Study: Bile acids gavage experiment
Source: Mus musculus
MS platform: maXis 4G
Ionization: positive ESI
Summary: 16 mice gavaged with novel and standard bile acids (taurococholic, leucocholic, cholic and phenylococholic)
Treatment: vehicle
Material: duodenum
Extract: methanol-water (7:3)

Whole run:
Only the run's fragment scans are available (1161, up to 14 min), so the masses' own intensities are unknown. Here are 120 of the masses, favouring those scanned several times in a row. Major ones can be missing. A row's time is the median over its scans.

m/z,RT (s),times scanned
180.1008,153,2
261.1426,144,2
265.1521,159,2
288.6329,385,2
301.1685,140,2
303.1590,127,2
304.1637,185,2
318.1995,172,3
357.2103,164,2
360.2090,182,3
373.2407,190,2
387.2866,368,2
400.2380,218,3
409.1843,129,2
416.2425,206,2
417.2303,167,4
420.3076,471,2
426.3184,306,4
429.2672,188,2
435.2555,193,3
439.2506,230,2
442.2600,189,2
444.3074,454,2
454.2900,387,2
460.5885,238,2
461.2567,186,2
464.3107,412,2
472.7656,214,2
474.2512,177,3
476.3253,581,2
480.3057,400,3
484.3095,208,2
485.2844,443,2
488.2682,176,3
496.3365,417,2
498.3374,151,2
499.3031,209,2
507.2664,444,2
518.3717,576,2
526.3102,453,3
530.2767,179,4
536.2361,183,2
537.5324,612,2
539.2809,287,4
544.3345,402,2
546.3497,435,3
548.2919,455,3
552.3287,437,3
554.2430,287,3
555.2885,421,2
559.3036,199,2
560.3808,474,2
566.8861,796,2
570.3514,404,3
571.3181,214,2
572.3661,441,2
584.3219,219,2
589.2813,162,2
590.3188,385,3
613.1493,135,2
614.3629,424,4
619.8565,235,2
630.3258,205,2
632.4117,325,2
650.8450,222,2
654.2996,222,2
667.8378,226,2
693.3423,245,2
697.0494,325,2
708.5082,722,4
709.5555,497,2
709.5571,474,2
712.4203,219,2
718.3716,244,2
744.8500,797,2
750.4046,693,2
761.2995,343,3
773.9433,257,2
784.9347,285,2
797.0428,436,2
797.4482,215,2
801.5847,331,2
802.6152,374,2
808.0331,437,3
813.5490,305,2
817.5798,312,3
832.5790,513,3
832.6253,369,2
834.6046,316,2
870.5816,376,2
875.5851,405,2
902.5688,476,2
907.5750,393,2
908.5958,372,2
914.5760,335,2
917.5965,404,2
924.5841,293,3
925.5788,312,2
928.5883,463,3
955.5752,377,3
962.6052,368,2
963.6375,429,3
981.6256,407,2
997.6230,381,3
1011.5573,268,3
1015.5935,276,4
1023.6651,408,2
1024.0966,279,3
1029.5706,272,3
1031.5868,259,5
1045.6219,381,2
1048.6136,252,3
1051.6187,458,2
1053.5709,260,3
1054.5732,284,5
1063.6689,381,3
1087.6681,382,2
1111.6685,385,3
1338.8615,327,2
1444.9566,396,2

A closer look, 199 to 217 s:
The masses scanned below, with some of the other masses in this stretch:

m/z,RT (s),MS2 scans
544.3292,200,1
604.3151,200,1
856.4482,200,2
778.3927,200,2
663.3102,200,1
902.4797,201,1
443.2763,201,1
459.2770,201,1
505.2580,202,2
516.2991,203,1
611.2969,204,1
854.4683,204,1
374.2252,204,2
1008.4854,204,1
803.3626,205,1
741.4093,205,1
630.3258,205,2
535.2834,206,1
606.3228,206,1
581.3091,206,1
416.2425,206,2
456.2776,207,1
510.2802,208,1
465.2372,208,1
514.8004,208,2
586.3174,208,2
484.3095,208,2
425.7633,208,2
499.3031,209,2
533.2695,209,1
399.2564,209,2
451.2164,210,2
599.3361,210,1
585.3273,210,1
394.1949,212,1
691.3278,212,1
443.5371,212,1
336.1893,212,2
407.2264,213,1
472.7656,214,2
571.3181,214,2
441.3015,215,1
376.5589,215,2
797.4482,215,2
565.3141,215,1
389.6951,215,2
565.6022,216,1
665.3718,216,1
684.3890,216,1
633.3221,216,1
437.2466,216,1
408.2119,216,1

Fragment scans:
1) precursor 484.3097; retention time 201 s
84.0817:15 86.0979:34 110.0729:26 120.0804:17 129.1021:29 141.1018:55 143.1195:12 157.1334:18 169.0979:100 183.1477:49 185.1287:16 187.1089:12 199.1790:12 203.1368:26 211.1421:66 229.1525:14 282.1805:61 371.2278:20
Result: C23H42N5O6+; most likely C23H41N5O6 as [M+H]+. No structure assigned. A better scan would help confirm this. (p = 0.86).
Peaks: 371.2278: C17H31N4O5+ | 282.1805: C14H24N3O3+ | 211.1421: C9H17N5O+• | 187.1089: C11H13N3+• | 185.1287: C9H17N2O2+ | 157.1334: C8H17N2O+ | 141.1018: C7H13N2O+ | 129.1021: C6H13N2O+ | 120.0804: C8H10N+

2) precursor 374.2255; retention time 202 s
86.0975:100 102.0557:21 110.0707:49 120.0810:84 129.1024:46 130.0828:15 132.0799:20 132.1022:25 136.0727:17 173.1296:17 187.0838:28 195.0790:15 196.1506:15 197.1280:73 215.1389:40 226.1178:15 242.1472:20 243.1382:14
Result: Tentative composition C17H32N3O6+. (p = 0.65).
Peaks: 243.1382: C16H19O2+ | 226.1178: C10H16N3O3+ | 215.1389: C10H19N2O3+ | 197.1280: C10H17N2O2+ | 195.0790: C14H11O+ | 132.1022: C6H14NO2+ | 132.0799: C9H10N+ | 129.1024: C6H13N2O+ | 120.0810: C8H10N+ | 110.0707: C5H8N3+

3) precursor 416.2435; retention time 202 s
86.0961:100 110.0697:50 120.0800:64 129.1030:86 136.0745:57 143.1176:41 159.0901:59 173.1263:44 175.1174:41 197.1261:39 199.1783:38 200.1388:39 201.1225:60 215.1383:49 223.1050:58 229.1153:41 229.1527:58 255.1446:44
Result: By mass alone: 120.0800 C8H10N+, 86.0961 C5H12N+.

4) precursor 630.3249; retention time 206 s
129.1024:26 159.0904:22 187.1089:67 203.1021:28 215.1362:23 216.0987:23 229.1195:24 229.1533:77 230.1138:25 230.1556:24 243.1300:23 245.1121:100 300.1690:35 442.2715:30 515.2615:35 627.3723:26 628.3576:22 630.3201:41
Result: By mass alone: 159.0904 C10H11N2+, 129.1024 C6H13N2O+.

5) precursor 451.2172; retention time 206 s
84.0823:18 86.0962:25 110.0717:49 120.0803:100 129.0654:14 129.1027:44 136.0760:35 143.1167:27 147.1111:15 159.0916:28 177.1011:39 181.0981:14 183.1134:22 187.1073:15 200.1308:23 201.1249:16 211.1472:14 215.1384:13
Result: Tentative composition C21H31N4O7+. A better scan would help confirm this. (p = 0.71).
Peaks: 215.1384: C10H19N2O3+ | 211.1472: C16H19+ | 201.1249: C12H15N3+• | 200.1308: C13H16N2+• | 187.1073: C8H15N2O3+ | 183.1134: C9H15N2O2+ | 177.1011: C10H13N2O+ | 159.0916: C10H11N2+ | 143.1167: C7H15N2O+ | 136.0760: C8H10NO+ | 129.1027: C6H13N2O+ | 129.0654: C5H9N2O2+ | 120.0803: C8H10N+ | 110.0717: C5H8N3+ | 86.0962: C5H12N+

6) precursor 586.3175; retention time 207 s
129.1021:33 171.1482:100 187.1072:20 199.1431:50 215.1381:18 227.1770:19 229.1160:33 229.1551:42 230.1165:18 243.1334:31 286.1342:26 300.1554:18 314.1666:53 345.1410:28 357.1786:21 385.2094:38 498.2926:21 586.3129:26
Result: By mass alone: 129.1021 C6H13N2O+.

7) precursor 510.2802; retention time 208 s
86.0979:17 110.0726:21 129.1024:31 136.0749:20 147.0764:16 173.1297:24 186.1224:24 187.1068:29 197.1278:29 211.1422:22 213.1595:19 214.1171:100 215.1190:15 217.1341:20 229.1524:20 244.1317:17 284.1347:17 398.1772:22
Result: By mass alone: 129.1024 C6H13N2O+.

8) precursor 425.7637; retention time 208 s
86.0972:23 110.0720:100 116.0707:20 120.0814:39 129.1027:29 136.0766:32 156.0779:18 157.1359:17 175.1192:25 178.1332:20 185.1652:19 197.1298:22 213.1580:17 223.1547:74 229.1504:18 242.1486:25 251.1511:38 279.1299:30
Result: By mass alone: 129.1027 C6H13N2O+, 120.0814 C8H10N+, 116.0707 C5H10NO2+, 86.0972 C5H12N+.

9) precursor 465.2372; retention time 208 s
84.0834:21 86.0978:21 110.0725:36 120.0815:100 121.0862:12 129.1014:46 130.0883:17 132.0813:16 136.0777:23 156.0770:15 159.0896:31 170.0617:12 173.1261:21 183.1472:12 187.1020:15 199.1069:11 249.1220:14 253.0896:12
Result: By mass alone: 132.0813 C9H10N+.

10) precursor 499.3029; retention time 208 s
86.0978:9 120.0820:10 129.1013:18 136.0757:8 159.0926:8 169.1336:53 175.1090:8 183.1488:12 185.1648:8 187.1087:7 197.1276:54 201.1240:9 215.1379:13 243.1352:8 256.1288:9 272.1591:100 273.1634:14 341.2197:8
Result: By mass alone: 169.1336 C9H17N2O+, 136.0757 C8H10NO+.

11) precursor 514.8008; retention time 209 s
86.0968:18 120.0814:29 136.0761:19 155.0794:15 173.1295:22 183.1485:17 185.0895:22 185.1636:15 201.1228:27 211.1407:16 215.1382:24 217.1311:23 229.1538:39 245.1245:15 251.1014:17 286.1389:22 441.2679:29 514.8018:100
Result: By mass alone: 136.0761 C8H10NO+, 120.0814 C8H10N+, 86.0968 C5H12N+.

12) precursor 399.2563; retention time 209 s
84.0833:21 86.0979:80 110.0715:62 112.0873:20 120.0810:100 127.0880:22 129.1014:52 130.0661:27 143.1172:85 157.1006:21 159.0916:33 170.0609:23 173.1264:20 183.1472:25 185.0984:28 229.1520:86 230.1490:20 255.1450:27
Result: C19H35N4O5+; most likely C19H34N4O5 as [M+H]+. No structure assigned. A better scan would help confirm this. (p = 0.72).
Peaks: 255.1450: C11H19N4O3+ | 230.1490: C10H20N3O3+ | 159.0916: C10H11N2+ | 157.1006: C12H13+ | 143.1172: C7H15N2O+ | 129.1014: C6H13N2O+ | 120.0810: C8H10N+ | 112.0873: C5H10N3+ | 110.0715: C5H8N3+
Structure candidates for C19H34N4O5 [M+H]+, most likely first: CCC(C)C(NC(=O)C1CCCN1C(=O)C(NC(=O)C(C)N)C(C)C)C(=O)O (0.12) | other (0.88)

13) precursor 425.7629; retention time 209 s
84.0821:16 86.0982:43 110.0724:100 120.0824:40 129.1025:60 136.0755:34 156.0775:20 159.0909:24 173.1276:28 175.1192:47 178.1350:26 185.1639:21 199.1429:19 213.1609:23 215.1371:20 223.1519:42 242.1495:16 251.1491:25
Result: By mass alone: 159.0909 C10H11N2+, 129.1025 C6H13N2O+.

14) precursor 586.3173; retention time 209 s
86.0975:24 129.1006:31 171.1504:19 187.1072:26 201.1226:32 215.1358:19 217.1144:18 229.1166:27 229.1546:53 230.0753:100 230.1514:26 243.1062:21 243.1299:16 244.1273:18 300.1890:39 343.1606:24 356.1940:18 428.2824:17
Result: Not annotated.

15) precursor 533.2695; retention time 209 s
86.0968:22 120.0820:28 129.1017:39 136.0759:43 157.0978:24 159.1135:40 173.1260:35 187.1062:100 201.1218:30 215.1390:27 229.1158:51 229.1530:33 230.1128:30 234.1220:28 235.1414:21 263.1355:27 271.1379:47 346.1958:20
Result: [M+H]+ of C25H36N6O7; a weak lead is CC(C)C(NC(=O)CN)C(=O)NC(CC(N)=O)C(=O)NC(Cc1ccccc1)C(=O)N1CCCC1C(=O)O or something close to it. A better scan would help confirm this. (p = 0.56).
Peaks: 346.1958: C15H28N3O6+ | 271.1379: C11H19N4O4+ | 230.1128: C9H16N3O4+ | 229.1158: C8H15N5O3+• | 215.1390: C10H19N2O3+ | 136.0759: C8H10NO+ | 129.1017: C6H13N2O+ | 86.0968: C5H12N+

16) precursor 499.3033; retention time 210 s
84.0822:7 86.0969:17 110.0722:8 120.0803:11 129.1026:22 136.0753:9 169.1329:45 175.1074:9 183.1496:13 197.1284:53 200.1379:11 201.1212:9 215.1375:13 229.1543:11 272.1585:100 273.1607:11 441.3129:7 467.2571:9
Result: By mass alone: 129.1026 C6H13N2O+, 120.0803 C8H10N+, 86.0969 C5H12N+.

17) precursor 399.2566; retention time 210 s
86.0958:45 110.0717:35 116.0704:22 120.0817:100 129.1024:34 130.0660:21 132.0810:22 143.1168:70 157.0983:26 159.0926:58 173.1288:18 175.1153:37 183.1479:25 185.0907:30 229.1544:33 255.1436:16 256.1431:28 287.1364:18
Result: C19H35N4O5+; most likely C19H34N4O5 as [M+H]+. No structure assigned. A better scan would help confirm this. (p = 0.72).
Peaks: 255.1436: C11H19N4O3+ | 229.1544: C11H21N2O3+ | 185.0907: C8H13N2O3+ | 183.1479: C10H19N2O+ | 173.1288: C8H17N2O2+ | 143.1168: C7H15N2O+ | 132.0810: C9H10N+ | 129.1024: C6H13N2O+ | 116.0704: C5H10NO2+ | 110.0717: C5H8N3+ | 86.0958: C5H12N+
Structure candidates for C19H34N4O5 [M+H]+, most likely first: CCC(C)C(NC(=O)C1CCCN1C(=O)C(NC(=O)C(C)N)C(C)C)C(=O)O (0.12) | other (0.88)

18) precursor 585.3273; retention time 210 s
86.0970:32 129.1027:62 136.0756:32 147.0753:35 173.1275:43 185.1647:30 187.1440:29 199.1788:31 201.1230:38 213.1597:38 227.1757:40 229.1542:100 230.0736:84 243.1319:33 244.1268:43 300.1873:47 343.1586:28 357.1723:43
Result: By mass alone: 147.0753 C5H11N2O3+, 136.0756 C8H10NO+, 129.1027 C6H13N2O+, 86.0970 C5H12N+.

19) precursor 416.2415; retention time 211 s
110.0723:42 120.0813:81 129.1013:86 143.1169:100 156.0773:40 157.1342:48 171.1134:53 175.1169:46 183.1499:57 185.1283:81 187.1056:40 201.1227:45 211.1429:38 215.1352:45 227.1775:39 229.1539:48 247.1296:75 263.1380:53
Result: By mass alone: 120.0813 C8H10N+.

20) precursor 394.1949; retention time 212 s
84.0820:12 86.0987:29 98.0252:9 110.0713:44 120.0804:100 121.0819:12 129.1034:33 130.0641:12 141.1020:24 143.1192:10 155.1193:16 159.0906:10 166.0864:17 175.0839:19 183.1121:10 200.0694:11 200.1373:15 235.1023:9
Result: C19H28N3O6+; most likely C19H27N3O6 as [M+H]+. No structure assigned. (p = 0.81).
Peaks: 200.0694: C12H10NO2+ | 183.1121: C9H15N2O2+ | 166.0864: C9H12NO2+ | 159.0906: C10H11N2+ | 141.1020: C7H13N2O+ | 130.0641: C9H8N+ | 120.0804: C8H10N+ | 110.0713: C5H8N3+
Structure candidates for C19H27N3O6 [M+H]+, most likely first: Asp-Leu-Phe, CC(C)CC(NC(=O)C(N)CC(=O)O)C(=O)NC(Cc1ccccc1)C(=O)O (0.15) | Asp-Ile-Phe, CCC(C)C(NC(=O)C(N)CC(=O)O)C(=O)NC(Cc1ccccc1)C(=O)O (0.09) | Leu-Asp-Phe, CC(C)CC(N)C(=O)NC(CC(=O)O)C(=O)NC(Cc1ccccc1)C(=O)O (0.09) | Glu-Val-Phe, CC(C)C(NC(=O)C(N)CCC(=O)O)C(=O)NC(Cc1ccccc1)C(=O)O (0.04) | other (0.63)

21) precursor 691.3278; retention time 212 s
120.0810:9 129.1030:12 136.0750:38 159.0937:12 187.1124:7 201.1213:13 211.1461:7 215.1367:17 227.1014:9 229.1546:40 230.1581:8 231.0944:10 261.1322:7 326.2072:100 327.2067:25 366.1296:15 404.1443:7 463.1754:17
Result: By mass alone: 120.0810 C8H10N+.

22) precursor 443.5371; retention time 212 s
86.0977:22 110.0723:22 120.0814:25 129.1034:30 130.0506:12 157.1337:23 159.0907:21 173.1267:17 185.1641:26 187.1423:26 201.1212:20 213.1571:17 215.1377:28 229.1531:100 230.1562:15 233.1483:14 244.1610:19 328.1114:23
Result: By mass alone: 159.0907 C10H11N2+, 157.1337 C8H17N2O+, 120.0814 C8H10N+.

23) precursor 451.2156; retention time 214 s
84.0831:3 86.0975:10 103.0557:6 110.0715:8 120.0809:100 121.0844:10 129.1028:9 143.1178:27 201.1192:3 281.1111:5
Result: C21H31N4O7+; most likely C21H30N4O7 as [M+H]+. No structure assigned. (p = 0.79).
Peaks: 281.1111: C13H17N2O5+ | 143.1178: C7H15N2O+ | 129.1028: C6H13N2O+ | 120.0809: C8H10N+ | 110.0715: C5H8N3+

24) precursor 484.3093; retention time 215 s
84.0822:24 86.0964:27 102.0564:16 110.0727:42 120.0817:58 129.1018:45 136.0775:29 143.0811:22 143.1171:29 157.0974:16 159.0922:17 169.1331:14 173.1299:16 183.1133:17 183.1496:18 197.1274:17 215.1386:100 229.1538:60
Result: By mass alone: 143.0811 C6H11N2O2+, 86.0964 C5H12N+.

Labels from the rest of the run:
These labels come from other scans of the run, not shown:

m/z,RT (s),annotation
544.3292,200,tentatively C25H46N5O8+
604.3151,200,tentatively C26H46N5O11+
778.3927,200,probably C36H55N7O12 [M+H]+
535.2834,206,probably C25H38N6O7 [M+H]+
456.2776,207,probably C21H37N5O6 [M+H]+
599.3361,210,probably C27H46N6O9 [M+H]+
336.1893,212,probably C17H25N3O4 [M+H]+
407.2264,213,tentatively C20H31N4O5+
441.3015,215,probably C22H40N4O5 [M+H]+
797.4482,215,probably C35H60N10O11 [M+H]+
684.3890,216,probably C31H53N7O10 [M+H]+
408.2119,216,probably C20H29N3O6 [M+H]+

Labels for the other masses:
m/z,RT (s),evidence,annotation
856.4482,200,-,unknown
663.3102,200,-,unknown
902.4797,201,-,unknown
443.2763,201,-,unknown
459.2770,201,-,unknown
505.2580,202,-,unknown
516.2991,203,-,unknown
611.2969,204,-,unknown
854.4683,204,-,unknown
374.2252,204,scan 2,tentatively C17H32N3O6+
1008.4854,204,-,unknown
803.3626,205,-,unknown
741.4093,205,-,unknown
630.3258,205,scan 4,unknown
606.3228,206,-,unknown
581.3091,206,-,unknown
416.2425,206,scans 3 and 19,unknown
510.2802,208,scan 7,unknown
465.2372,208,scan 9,unknown
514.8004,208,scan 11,unknown
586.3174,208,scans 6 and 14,unknown
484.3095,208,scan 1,probably C23H41N5O6 [M+H]+
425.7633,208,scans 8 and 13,unknown
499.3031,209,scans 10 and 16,unknown
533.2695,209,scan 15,"tentatively CC(C)C(NC(=O)CN)C(=O)NC(CC(N)=O)C(=O)NC(Cc1ccccc1)C(=O)N1CCCC1C(=O)O or an isomer, C25H36N6O7 [M+H]+"
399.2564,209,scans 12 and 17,probably C19H34N4O5 [M+H]+
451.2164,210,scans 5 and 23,probably C21H30N4O7 [M+H]+
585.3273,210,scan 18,unknown
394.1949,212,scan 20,probably C19H27N3O6 [M+H]+
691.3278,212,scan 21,unknown
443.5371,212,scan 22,unknown
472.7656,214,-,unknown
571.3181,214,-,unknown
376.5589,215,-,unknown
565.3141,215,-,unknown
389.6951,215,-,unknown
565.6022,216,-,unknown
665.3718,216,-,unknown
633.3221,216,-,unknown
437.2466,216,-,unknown